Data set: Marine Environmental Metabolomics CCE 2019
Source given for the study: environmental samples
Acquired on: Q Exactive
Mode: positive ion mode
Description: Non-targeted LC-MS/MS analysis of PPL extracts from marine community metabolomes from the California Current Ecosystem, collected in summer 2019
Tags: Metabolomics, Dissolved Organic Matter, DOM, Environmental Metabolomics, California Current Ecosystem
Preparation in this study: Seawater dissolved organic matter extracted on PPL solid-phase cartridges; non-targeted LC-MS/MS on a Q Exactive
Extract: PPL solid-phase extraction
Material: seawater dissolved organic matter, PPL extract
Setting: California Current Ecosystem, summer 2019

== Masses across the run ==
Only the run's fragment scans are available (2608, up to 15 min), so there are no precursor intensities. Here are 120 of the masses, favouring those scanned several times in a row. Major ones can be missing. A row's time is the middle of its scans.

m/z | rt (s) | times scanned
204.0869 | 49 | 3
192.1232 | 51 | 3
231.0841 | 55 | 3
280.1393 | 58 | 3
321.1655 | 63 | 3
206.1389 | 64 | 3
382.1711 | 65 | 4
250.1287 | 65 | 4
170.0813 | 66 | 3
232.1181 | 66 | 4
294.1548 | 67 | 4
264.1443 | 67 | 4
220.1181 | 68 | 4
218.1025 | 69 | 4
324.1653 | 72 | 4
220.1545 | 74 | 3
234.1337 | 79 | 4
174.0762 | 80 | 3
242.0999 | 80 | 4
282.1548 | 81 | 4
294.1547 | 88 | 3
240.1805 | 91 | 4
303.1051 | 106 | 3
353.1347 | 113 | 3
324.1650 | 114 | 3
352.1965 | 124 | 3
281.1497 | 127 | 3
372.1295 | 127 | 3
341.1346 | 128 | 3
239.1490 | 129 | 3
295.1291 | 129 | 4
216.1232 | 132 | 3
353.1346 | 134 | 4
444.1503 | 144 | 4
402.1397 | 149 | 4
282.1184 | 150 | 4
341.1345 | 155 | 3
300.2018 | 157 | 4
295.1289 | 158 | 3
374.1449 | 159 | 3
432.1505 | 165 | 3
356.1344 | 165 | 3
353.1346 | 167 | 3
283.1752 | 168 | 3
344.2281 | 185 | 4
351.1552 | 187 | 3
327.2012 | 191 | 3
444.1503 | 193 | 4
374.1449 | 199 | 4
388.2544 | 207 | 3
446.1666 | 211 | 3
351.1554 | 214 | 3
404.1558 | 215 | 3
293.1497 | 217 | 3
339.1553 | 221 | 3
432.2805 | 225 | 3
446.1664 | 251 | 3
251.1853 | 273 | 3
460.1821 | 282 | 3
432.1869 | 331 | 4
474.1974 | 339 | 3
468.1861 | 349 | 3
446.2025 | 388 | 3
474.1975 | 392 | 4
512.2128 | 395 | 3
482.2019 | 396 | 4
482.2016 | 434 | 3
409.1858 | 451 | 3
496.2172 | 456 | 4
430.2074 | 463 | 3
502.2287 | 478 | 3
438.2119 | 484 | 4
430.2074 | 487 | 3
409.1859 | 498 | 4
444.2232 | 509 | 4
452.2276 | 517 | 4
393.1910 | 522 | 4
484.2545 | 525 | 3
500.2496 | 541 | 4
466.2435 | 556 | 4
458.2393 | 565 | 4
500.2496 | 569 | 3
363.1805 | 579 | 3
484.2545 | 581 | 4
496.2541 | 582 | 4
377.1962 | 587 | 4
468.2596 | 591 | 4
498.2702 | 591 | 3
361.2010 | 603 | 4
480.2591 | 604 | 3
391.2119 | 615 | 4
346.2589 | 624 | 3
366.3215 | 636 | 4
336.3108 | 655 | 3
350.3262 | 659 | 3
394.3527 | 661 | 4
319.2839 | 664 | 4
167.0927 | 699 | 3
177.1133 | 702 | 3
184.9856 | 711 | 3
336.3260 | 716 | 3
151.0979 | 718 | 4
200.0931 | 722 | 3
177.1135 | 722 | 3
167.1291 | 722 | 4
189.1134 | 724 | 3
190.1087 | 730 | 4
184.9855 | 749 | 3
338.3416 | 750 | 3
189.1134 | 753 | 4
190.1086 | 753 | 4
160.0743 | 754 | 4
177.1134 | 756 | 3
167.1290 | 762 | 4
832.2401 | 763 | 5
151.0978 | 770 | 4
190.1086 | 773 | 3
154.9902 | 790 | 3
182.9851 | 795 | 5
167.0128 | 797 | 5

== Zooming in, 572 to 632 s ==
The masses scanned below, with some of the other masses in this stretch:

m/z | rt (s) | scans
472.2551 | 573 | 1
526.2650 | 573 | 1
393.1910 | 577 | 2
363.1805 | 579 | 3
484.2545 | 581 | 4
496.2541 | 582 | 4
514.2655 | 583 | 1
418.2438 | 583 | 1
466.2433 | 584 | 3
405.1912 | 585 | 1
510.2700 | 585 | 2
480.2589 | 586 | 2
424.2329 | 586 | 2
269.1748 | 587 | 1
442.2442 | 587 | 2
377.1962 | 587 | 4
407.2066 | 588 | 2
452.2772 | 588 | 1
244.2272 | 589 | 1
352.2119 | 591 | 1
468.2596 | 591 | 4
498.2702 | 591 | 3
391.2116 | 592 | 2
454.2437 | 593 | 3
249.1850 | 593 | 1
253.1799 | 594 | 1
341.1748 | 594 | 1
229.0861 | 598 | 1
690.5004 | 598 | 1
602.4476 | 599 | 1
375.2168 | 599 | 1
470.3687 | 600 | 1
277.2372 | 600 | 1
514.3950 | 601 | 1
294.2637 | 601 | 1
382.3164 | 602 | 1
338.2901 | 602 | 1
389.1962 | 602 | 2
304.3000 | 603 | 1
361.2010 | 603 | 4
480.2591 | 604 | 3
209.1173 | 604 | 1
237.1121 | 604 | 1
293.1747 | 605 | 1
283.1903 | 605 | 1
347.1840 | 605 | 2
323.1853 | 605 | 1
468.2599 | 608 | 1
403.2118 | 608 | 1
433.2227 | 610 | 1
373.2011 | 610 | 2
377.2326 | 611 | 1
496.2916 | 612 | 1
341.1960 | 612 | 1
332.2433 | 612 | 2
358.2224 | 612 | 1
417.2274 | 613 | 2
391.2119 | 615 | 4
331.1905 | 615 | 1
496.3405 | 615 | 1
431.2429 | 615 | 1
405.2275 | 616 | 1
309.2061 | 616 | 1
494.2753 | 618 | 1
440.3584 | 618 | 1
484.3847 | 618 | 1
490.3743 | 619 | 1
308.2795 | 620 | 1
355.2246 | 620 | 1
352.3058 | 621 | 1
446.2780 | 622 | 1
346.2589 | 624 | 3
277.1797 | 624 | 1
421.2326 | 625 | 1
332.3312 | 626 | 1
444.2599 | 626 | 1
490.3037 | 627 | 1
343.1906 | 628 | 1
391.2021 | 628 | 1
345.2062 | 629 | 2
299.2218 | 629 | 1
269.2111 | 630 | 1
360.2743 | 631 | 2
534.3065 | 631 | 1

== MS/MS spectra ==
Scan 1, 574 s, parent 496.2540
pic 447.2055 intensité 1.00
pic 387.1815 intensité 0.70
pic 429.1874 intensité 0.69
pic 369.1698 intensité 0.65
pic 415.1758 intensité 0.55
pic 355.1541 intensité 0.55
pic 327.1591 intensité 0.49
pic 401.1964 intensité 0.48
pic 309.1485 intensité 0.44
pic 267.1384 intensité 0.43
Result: Likely formula C25H34O9 ([M+NH4]+, ion C25H38NO9+). Confidence 0.98.
Assigned peaks:
- 415.1758: C23H27O7+
- 401.1964: C23H29O6+
- 387.1815: C22H27O6+
- 369.1698: C22H25O5+
- 267.1384: C18H19O2+

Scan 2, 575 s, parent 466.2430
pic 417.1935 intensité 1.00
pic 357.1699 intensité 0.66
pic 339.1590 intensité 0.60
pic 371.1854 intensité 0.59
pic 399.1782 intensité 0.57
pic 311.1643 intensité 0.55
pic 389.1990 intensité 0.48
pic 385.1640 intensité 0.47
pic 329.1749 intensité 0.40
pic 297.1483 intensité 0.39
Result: Likely formula C24H32O8 ([M+NH4]+, ion C24H36NO8+).

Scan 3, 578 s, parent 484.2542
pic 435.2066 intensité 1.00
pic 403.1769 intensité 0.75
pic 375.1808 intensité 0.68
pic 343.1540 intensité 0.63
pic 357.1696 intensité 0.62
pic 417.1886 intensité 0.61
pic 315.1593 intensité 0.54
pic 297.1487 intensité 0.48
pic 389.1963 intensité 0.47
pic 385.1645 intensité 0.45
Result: Composition C24H38NO9+; not identified further. Confidence 1.00.
Assigned peaks:
- 403.1769: C22H27O7+
- 389.1963: C22H29O6+
- 385.1645: C22H25O6+
- 375.1808: C21H27O6+
- 357.1696: C21H25O5+

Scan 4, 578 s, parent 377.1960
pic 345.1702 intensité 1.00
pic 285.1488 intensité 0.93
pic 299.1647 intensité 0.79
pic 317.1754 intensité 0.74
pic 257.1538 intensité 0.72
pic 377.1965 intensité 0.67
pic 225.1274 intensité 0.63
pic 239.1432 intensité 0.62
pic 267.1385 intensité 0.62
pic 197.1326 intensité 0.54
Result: Likely formula C21H28O6 ([M+H]+, ion C21H29O6+). Confidence 0.89.
Assigned peaks:
- 377.1965: C21H29O6+ (precursor)
- 345.1702: C20H25O5+
- 317.1754: C19H25O4+
- 299.1647: C19H23O3+
- 285.1488: C18H21O3+
- 267.1385: C18H19O2+
- 257.1538: C17H21O2+
- 239.1432: C17H19O+
- 225.1274: C16H17O+
- 197.1326: C15H17+

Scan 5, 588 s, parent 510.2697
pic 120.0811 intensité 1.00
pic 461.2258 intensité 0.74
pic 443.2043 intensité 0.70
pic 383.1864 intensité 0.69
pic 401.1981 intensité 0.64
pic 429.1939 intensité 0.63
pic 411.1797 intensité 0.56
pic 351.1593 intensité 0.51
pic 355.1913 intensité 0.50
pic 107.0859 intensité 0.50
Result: Composition C26H40NO9+; not identified further. Confidence 0.99.
Assigned peaks:
- 429.1939: C24H29O7+
- 401.1981: C23H29O6+
- 383.1864: C23H27O5+
- 107.0859: C8H11+

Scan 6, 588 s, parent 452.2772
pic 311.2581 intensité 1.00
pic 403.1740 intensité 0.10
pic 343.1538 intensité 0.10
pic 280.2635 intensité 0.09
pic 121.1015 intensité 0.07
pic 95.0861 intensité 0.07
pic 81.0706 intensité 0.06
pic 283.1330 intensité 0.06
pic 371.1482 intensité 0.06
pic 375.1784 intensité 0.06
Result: Lipid: LPE 16:1 (C21H42NO7P, [M+H]+).
Assigned peaks:
- 311.2581: C19H35O3+
- 280.2635: C18H34NO+
- 121.1015: C9H13+
- 95.0861: C7H11+
- 81.0706: C6H9+

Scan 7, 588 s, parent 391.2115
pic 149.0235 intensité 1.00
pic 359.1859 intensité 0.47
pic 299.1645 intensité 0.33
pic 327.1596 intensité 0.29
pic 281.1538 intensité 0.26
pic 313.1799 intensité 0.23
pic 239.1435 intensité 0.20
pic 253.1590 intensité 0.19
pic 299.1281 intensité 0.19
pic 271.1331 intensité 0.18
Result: Composition C22H31O6+; not identified further. Confidence 1.00.
Assigned peaks:
- 359.1859: C21H27O5+
- 327.1596: C20H23O4+
- 313.1799: C20H25O3+
- 299.1645: C19H23O3+
- 281.1538: C19H21O2+
- 271.1331: C17H19O3+
- 253.1590: C18H21O+
- 239.1435: C17H19O+
- 149.0235: C8H5O3+

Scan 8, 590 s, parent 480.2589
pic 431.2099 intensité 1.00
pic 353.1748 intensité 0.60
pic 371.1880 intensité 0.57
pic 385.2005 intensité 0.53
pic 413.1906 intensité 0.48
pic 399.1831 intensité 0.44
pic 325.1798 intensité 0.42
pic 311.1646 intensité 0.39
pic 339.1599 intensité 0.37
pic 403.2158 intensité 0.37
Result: Likely formula C25H34O8 ([M+NH4]+, ion C25H38NO8+). Confidence 0.97.
Assigned peaks:
- 431.2099: C24H31O7+
- 399.1831: C23H27O6+
- 371.1880: C22H27O5+
- 353.1748: C22H25O4+

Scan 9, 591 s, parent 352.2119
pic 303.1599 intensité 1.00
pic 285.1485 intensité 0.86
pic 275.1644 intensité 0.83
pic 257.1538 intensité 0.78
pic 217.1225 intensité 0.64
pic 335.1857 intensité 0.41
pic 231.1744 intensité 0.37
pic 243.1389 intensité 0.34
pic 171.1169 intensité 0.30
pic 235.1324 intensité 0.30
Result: Composition C19H30NO5+; not identified further. Confidence 1.00.
Assigned peaks:
- 335.1857: C19H27O5+
- 303.1599: C18H23O4+
- 285.1485: C18H21O3+
- 275.1644: C17H23O3+
- 257.1538: C17H21O2+
- 243.1389: C16H19O2+
- 231.1744: C16H23O+
- 217.1225: C14H17O2+
- 171.1169: C13H15+

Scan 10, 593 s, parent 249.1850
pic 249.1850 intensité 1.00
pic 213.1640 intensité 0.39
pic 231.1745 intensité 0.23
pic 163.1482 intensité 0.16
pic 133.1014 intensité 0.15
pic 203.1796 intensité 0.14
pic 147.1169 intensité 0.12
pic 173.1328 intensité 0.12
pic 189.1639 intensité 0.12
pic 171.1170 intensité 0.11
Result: Composition C16H25O2+; not identified further. Confidence 1.00.
Assigned peaks:
- 249.1850: C16H25O2+ (precursor)
- 231.1745: C16H23O+
- 213.1640: C16H21+
- 203.1796: C15H23+
- 189.1639: C14H21+
- 173.1328: C13H17+
- 171.1170: C13H15+
- 163.1482: C12H19+
- 147.1169: C11H15+
- 133.1014: C10H13+

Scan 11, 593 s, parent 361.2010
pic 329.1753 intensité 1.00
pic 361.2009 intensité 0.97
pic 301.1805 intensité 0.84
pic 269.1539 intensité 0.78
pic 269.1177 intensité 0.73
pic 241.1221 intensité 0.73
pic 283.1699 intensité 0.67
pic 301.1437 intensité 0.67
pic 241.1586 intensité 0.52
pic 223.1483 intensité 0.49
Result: Composition C21H29O5+; not identified further. Confidence 0.99.
Assigned peaks:
- 361.2009: C21H29O5+ (precursor)
- 329.1753: C20H25O4+
- 301.1805: C19H25O3+
- 301.1437: C18H21O4+
- 283.1699: C19H23O2+
- 269.1539: C18H21O2+
- 241.1586: C17H21O+
- 223.1483: C17H19+

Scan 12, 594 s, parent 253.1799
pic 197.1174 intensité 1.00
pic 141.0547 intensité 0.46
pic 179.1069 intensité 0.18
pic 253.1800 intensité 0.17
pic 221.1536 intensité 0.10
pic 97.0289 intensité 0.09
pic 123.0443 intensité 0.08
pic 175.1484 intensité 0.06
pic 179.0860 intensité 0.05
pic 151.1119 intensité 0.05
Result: Likely formula C15H24O3 ([M+H]+, ion C15H25O3+). Confidence 0.94.
Assigned peaks:
- 253.1800: C15H25O3+ (precursor)
- 221.1536: C14H21O2+
- 197.1174: C11H17O3+
- 179.1069: C11H15O2+
- 175.1484: C13H19+
- 151.1119: C10H15O+
- 141.0547: C7H9O3+
- 123.0443: C7H7O2+
- 97.0289: C5H5O2+

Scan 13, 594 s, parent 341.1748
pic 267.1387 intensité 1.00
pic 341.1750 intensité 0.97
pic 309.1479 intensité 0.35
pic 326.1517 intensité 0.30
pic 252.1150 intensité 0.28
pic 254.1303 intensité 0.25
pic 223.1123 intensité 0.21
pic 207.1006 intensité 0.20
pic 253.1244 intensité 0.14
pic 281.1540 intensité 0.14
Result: Composition C21H25O4+; not identified further. Confidence 0.99.
Assigned peaks:
- 341.1750: C21H25O4+ (precursor)
- 326.1517: C20H22O4+•
- 281.1540: C19H21O2+
- 267.1387: C18H19O2+
- 254.1303: C17H18O2+•
- 252.1150: C17H16O2+•
- 223.1123: C16H15O+

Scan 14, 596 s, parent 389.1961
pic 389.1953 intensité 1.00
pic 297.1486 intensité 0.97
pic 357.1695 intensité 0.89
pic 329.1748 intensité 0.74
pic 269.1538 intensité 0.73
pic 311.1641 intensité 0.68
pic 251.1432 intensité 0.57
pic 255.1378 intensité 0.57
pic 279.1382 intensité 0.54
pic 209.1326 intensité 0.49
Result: Composition C22H29O6+; not identified further. Confidence 1.00.
Assigned peaks:
- 389.1953: C22H29O6+ (precursor)
- 329.1748: C20H25O4+
- 311.1641: C20H23O3+
- 297.1486: C19H21O3+
- 279.1382: C19H19O2+
- 269.1538: C18H21O2+
- 251.1432: C18H19O+
- 209.1326: C16H17+

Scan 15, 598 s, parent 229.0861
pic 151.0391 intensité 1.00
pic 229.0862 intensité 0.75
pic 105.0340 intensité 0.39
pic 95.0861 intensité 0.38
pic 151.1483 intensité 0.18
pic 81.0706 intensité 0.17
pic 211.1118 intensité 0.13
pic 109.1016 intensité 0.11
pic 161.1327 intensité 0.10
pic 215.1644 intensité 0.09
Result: Likely formula C14H12O3 ([M+H]+, ion C14H13O3+). Confidence 0.99.
Assigned peaks:
- 229.0862: C14H13O3+ (precursor)
- 151.0391: C8H7O3+
- 105.0340: C7H5O+
- 81.0706: C6H9+

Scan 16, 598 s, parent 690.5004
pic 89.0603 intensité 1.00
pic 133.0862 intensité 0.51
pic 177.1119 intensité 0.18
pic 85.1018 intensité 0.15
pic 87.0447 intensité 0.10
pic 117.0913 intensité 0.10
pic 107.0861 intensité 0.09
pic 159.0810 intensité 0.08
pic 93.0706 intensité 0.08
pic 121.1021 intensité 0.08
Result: Likely formula C33H68O13 ([M+NH4]+, ion C33H72NO13+). Confidence 0.91.
Assigned peaks:
- 177.1119: C8H17O4+
- 159.0810: C11H11O+
- 133.0862: C6H13O3+
- 121.1021: C9H13+
- 117.0913: C6H13O2+
- 107.0861: C8H11+
- 93.0706: C7H9+
- 89.0603: C4H9O2+
- 87.0447: C4H7O2+
- 85.1018: C6H13+
Candidates for C33H68O13 [M+NH4]+, with the chance of each:
- CCCCCCCCCOCCOCCOCCOCCOCCOCCOCCOCCOCCOCCOCCOCCO: 0.49
- other: 0.51

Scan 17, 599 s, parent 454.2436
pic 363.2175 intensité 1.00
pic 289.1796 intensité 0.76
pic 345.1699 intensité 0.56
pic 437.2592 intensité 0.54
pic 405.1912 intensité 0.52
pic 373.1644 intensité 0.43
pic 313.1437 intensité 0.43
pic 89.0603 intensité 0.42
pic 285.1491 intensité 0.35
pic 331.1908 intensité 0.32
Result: Likely formula C23H32O8 ([M+NH4]+, ion C23H36NO8+). Confidence 0.99.
Assigned peaks:
- 405.1912: C22H29O7+
- 363.2175: C21H31O5+
- 345.1699: C20H25O5+
- 331.1908: C20H27O4+
- 89.0603: C4H9O2+

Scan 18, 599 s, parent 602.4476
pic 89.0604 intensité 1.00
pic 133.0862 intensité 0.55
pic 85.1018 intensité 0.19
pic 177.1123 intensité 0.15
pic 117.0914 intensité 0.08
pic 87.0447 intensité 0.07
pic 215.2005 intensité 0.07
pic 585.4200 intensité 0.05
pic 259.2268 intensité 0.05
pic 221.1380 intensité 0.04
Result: Likely formula C29H60O11 ([M+NH4]+, ion C29H64NO11+). Confidence 0.95.
Assigned peaks:
- 259.2268: C15H31O3+
- 215.2005: C13H27O2+
- 177.1123: C8H17O4+
- 133.0862: C6H13O3+
- 117.0914: C6H13O2+
- 89.0604: C4H9O2+
- 87.0447: C4H7O2+
- 85.1018: C6H13+
Candidates for C29H60O11 [M+NH4]+, with the chance of each:
- CCCCCCCCCOCCOCCOCCOCCOCCOCCOCCOCCOCCOCCO: 0.49
- other: 0.51

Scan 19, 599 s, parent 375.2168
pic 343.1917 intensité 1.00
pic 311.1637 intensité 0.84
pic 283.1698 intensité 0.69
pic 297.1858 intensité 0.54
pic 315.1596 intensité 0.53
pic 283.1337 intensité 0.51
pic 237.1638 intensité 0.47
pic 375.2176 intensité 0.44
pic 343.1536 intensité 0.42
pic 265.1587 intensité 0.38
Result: Composition C22H31O5+; not identified further. Confidence 1.00.
Assigned peaks:
- 375.2176: C22H31O5+ (precursor)
- 343.1917: C21H27O4+
- 315.1596: C19H23O4+
- 297.1858: C20H25O2+
- 283.1698: C19H23O2+
- 265.1587: C19H21O+
- 237.1638: C18H21+

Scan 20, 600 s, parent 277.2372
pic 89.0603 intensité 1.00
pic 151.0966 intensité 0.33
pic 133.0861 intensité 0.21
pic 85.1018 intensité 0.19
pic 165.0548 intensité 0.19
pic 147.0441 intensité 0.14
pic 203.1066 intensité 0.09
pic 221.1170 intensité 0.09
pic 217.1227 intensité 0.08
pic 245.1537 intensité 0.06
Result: Tentatively 2-[2-(2-nonoxyethoxy)ethoxy]ethanol, CCCCCCCCCOCCOCCOCCO (C15H32O4, [M+H]+). Confidence 0.59.
Assigned peaks:
- 151.0966: C6H15O4+
- 85.1018: C6H13+
Candidates for C15H32O4 [M+H]+, with the chance of each:
- 2-[2-(2-nonoxyethoxy)ethoxy]ethanol, CCCCCCCCCOCCOCCOCCO: 0.59
- other: 0.41

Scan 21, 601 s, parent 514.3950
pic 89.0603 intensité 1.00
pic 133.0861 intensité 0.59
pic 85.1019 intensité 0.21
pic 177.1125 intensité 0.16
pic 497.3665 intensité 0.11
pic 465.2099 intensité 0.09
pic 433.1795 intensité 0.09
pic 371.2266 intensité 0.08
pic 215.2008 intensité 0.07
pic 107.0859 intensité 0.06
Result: Likely formula C25H52O9 ([M+NH4]+, ion C25H56NO9+). Confidence 0.95. Class: Organooxygen compounds.
Assigned peaks:
- 215.2008: C13H27O2+
- 177.1125: C8H17O4+
- 133.0861: C6H13O3+
- 107.0859: C8H11+
- 89.0603: C4H9O2+
- 85.1019: C6H13+
Candidates for C25H52O9 [M+NH4]+, with the chance of each:
- CCCCCCCCCOCCOCCOCCOCCOCCOCCOCCOCCO: 0.27
- other: 0.73

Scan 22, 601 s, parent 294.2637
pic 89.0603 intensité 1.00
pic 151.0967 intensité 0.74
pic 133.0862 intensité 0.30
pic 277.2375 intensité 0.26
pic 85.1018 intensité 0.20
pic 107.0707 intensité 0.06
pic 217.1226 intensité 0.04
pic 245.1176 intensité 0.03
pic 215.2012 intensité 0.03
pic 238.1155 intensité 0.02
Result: Comes out with scan 20, and together they fit one molecule, C15H32O4, as [M+H]+ there and [M+NH4]+ here. The ion is then C15H36NO4+.
Assigned peaks:
- 277.2375: C15H33O4+
- 151.0967: C6H15O4+
- 107.0707: C4H11O3+
- 85.1018: C6H13+
Candidates for C15H32O4 [M+NH4]+, with the chance of each:
- 2-[2-(2-nonoxyethoxy)ethoxy]ethanol, CCCCCCCCCOCCOCCOCCO: 0.45
- 2-[2-[2-(7-methyloctoxy)ethoxy]ethoxy]ethanol, CC(C)CCCCCCOCCOCCOCCO: 0.04
- other: 0.51

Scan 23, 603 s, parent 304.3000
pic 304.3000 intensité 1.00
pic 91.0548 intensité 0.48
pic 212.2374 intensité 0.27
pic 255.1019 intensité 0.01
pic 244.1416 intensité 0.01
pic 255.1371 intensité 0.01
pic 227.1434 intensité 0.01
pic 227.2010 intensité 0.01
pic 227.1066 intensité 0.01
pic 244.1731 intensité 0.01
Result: Composition C21H38N+; not identified further. Confidence 1.00.
Assigned peaks:
- 304.3000: C21H38N+ (precursor)
- 212.2374: C14H30N+
- 91.0548: C7H7+

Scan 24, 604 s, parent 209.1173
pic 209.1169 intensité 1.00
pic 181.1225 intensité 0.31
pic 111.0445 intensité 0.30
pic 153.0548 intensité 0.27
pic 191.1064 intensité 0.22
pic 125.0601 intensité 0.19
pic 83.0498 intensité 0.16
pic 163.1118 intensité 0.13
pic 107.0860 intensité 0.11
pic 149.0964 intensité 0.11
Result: Composition C12H17O3+; not identified further. Confidence 1.00.
Assigned peaks:
- 209.1169: C12H17O3+ (precursor)
- 191.1064: C12H15O2+
- 181.1225: C11H17O2+
- 163.1118: C11H15O+
- 153.0548: C8H9O3+
- 149.0964: C10H13O+
- 125.0601: C7H9O2+
- 111.0445: C6H7O2+
- 107.0860: C8H11+
- 83.0498: C5H7O+

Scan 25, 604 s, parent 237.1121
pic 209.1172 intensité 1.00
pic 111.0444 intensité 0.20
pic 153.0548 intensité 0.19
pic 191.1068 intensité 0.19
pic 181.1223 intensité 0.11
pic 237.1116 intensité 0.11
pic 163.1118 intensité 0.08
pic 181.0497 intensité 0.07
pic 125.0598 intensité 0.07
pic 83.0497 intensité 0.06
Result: Composition C13H17O4+; not identified further. Confidence 0.99.
Assigned peaks:
- 237.1116: C13H17O4+ (precursor)
- 209.1172: C12H17O3+
- 191.1068: C12H15O2+
- 181.1223: C11H17O2+
- 181.0497: C9H9O4+
- 163.1118: C11H15O+
- 153.0548: C8H9O3+
- 125.0598: C7H9O2+
- 111.0444: C6H7O2+
- 83.0497: C5H7O+

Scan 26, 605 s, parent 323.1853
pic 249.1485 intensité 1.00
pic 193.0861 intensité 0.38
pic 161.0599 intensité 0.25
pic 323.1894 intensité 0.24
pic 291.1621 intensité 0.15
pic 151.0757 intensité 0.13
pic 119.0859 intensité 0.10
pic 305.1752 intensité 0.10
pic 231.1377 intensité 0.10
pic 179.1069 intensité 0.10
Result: Likely formula C18H26O5 ([M+H]+, ion C18H27O5+). Confidence 0.85.
Assigned peaks:
- 323.1894: C18H27O5+ (precursor)
- 305.1752: C18H25O4+
- 249.1485: C15H21O3+
- 193.0861: C11H13O3+
- 179.1069: C11H15O2+
- 161.0599: C10H9O2+
- 151.0757: C9H11O2+
- 119.0859: C9H11+

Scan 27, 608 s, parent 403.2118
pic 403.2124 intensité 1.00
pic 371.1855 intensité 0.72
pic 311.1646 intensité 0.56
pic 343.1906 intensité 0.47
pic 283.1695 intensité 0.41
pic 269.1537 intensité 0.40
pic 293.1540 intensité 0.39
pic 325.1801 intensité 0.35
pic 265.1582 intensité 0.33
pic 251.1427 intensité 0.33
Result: Composition C23H31O6+; not identified further. Confidence 1.00.
Assigned peaks:
- 403.2124: C23H31O6+ (precursor)
- 371.1855: C22H27O5+
- 343.1906: C21H27O4+
- 325.1801: C21H25O3+
- 311.1646: C20H23O3+
- 293.1540: C20H21O2+
- 283.1695: C19H23O2+
- 269.1537: C18H21O2+

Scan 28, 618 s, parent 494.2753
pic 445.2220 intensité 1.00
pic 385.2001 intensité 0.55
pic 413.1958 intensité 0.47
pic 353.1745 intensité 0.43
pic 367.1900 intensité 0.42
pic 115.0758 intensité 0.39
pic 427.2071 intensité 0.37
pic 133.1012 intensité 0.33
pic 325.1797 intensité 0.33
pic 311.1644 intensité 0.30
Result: Likely formula C26H36O8 ([M+NH4]+, ion C26H40NO8+). Confidence 0.95.
Assigned peaks:
- 445.2220: C25H33O7+
- 413.1958: C24H29O6+
- 133.1012: C10H13+
- 115.0758: C6H11O2+

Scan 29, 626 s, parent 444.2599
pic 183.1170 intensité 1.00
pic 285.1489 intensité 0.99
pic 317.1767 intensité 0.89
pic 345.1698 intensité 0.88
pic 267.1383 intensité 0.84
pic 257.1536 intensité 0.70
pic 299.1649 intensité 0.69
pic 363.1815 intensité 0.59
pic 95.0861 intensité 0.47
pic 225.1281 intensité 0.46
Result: Likely formula C22H34O8 ([M+NH4]+, ion C22H38NO8+). Confidence 0.96.
Assigned peaks:
- 363.1815: C20H27O6+
- 345.1698: C20H25O5+
- 317.1767: C19H25O4+
- 299.1649: C19H23O3+
- 225.1281: C16H17O+
- 183.1170: C14H15+
- 95.0861: C7H11+

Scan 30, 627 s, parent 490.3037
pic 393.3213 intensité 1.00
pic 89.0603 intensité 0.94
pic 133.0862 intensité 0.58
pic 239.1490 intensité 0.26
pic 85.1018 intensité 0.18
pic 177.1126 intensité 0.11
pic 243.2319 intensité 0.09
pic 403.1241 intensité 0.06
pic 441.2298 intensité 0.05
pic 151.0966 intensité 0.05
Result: Likely formula C21H44O9S ([M+NH4]+, ion C21H48NO9S+). Confidence 0.94. Class: Organic sulfuric acids and derivatives.
Assigned peaks:
- 393.3213: C21H45O6+
- 243.2319: C15H31O2+
- 239.1490: C10H23O6+
- 177.1126: C8H17O4+
- 151.0966: C6H15O4+
- 133.0862: C6H13O3+
- 89.0603: C4H9O2+
- 85.1018: C6H13+
Candidates for C21H44O9S [M+NH4]+, with the chance of each:
- CCCCCCCCCCCOCCOCCOCCOCCOCCOS(=O)(=O)O (in silico): 0.19
- other: 0.81

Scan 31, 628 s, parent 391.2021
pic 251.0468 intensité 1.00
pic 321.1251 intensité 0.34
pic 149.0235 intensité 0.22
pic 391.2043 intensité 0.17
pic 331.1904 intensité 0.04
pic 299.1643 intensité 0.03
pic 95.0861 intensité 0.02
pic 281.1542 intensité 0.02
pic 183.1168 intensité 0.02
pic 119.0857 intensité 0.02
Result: Likely formula C22H31O4P ([M+H]+, ion C22H32O4P+). Confidence 0.96.
Assigned peaks:
- 391.2043: C22H32O4P+ (precursor)
- 321.1251: C17H22O4P+
- 251.0468: C12H12O4P+
Candidates for C22H31O4P [M+H]+, with the chance of each:
- bis[4-(2-methylbutan-2-yl)phenyl] hydrogen phosphate, CCC(C)(C)c1ccc(OP(=O)(O)Oc2ccc(C(C)(C)CC)cc2)cc1: 0.11
- other: 0.89

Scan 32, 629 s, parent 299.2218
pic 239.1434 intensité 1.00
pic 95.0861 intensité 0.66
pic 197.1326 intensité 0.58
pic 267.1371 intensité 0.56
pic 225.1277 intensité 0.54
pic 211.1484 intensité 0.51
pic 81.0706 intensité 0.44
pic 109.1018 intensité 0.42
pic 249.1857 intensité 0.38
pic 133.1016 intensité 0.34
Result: Composition C17H31O4+; not identified further. A better scan would help confirm this. Confidence 0.98.
Assigned peaks:
- 249.1857: C16H25O2+
- 211.1484: C16H19+
- 197.1326: C15H17+
- 133.1016: C10H13+
- 109.1018: C8H13+
- 95.0861: C7H11+
- 81.0706: C6H9+

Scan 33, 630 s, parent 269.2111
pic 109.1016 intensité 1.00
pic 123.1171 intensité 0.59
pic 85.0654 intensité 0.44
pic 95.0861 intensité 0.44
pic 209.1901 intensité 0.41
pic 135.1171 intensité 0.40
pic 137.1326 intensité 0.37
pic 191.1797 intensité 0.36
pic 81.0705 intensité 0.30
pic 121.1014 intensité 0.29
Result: Composition C16H29O3+; not identified further. Confidence 0.99.
Assigned peaks:
- 209.1901: C14H25O+
- 191.1797: C14H23+
- 137.1326: C10H17+
- 135.1171: C10H15+
- 123.1171: C9H15+
- 121.1014: C9H13+
- 109.1016: C8H13+
- 95.0861: C7H11+
- 85.0654: C5H9O+
- 81.0705: C6H9+

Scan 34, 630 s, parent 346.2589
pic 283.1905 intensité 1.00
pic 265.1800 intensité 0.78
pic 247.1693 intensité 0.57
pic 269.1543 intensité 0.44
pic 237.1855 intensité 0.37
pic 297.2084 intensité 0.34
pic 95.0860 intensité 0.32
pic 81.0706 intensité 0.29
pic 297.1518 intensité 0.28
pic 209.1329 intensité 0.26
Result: Likely formula C18H32O5 ([M+NH4]+, ion C18H36NO5+). Confidence 0.83.
Assigned peaks:
- 297.2084: C17H29O4+
- 283.1905: C16H27O4+
- 265.1800: C16H25O3+
- 247.1693: C16H23O2+
- 237.1855: C15H25O2+
- 95.0860: C7H11+
- 81.0706: C6H9+

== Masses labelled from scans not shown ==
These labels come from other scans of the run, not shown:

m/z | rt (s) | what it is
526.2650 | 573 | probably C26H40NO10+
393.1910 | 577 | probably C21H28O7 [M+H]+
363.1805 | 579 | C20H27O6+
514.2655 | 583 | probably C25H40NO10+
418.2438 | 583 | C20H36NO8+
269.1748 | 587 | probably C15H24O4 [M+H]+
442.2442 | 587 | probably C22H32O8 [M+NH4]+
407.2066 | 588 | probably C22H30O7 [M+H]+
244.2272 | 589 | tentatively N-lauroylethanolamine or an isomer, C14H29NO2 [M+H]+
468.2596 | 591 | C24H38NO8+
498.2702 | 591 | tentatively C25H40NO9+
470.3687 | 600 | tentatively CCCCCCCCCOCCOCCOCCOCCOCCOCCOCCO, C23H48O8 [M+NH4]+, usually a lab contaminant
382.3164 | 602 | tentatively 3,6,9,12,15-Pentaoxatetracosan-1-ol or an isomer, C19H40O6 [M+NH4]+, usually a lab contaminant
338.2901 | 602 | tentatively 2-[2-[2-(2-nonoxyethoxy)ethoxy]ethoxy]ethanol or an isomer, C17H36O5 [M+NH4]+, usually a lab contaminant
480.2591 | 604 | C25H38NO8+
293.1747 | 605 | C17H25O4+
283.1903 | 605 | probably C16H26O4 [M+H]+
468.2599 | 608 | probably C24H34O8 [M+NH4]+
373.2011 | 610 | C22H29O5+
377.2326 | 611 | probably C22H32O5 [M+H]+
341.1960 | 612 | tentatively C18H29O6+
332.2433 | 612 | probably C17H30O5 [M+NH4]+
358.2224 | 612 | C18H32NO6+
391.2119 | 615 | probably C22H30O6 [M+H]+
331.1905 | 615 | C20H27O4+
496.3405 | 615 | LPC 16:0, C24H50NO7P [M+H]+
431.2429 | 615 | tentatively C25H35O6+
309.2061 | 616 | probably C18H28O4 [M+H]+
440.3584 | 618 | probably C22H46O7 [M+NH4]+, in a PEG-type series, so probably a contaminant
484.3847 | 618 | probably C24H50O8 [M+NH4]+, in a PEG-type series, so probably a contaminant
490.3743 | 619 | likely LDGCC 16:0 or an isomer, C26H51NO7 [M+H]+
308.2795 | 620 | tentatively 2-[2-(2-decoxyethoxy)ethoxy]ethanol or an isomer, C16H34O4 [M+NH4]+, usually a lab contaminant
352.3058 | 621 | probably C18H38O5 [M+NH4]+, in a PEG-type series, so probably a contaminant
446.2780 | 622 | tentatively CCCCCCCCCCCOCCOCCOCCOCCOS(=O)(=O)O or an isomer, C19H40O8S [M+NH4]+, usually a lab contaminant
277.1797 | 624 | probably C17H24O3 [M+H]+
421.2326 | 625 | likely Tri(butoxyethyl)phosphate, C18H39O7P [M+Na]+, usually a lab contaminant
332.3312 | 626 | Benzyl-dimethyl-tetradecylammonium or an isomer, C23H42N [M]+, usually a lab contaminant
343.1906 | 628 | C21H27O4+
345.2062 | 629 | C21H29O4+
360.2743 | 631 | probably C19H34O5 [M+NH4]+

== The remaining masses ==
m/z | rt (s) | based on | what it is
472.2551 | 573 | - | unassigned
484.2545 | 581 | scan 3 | C24H38NO9+
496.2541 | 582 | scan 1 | probably C25H34O9 [M+NH4]+
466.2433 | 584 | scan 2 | probably C24H32O8 [M+NH4]+
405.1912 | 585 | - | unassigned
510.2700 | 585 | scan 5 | C26H40NO9+
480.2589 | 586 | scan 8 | probably C25H34O8 [M+NH4]+
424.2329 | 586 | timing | probably [M+NH4]+ of the molecule that gives 407.2066 (C22H30O7)
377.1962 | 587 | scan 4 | probably C21H28O6 [M+H]+
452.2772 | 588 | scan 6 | LPE 16:1, C21H42NO7P [M+H]+
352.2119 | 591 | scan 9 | C19H30NO5+
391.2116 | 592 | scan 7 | C22H31O6+
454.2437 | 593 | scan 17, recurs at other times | probably C23H32O8 [M+NH4]+ (perhaps background, or a peak's tail)
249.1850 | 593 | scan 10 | C16H25O2+
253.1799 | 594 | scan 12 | probably C15H24O3 [M+H]+
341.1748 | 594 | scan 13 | C21H25O4+
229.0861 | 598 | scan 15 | probably C14H12O3 [M+H]+
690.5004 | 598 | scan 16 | probably C33H68O13 [M+NH4]+
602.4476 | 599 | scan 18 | probably C29H60O11 [M+NH4]+
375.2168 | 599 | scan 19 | C22H31O5+
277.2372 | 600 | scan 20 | tentatively 2-[2-(2-nonoxyethoxy)ethoxy]ethanol, C15H32O4 [M+H]+, usually a lab contaminant
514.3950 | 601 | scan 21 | probably C25H52O9 [M+NH4]+, in a PEG-type series, so probably a contaminant
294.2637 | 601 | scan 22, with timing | probably [M+NH4]+ of the molecule that gives 277.2372 (tentatively 2-[2-(2-nonoxyethoxy)ethoxy]ethanol), usually a lab contaminant
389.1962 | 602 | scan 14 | C22H29O6+
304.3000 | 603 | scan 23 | C21H38N+
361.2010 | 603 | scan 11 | C21H29O5+
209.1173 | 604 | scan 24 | C12H17O3+
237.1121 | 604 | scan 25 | C13H17O4+
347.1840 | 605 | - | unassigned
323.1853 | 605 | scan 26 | probably C18H26O5 [M+H]+
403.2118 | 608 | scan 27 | C23H31O6+
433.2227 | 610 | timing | probably [M+H-H2O]+ of the molecule that gives 468.2599 (C24H34O8)
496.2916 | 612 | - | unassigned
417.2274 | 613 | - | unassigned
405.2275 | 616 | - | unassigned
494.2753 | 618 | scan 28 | probably C26H36O8 [M+NH4]+
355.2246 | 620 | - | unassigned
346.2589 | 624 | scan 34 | probably C18H32O5 [M+NH4]+
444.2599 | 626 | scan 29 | probably C22H34O8 [M+NH4]+
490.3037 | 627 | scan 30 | probably C21H44O9S [M+NH4]+
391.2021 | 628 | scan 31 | probably C22H31O4P [M+H]+
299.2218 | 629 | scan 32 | probably C17H31O4+
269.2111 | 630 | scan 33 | C16H29O3+
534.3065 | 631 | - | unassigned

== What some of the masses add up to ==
- At 588 s, 2 masses probably come from one molecule, C22H30O7: 407.2066 [M+H]+ and 424.2329 [M+NH4]+.
- At 600 s, 2 masses probably come from one molecule, tentatively 2-[2-(2-nonoxyethoxy)ethoxy]ethanol (C15H32O4), usually a lab contaminant: 277.2372 [M+H]+ and 294.2637 [M+NH4]+.
- At 608 s, 2 masses probably come from one molecule, C24H34O8: 468.2599 [M+NH4]+ and 433.2227 [M+H-H2O]+.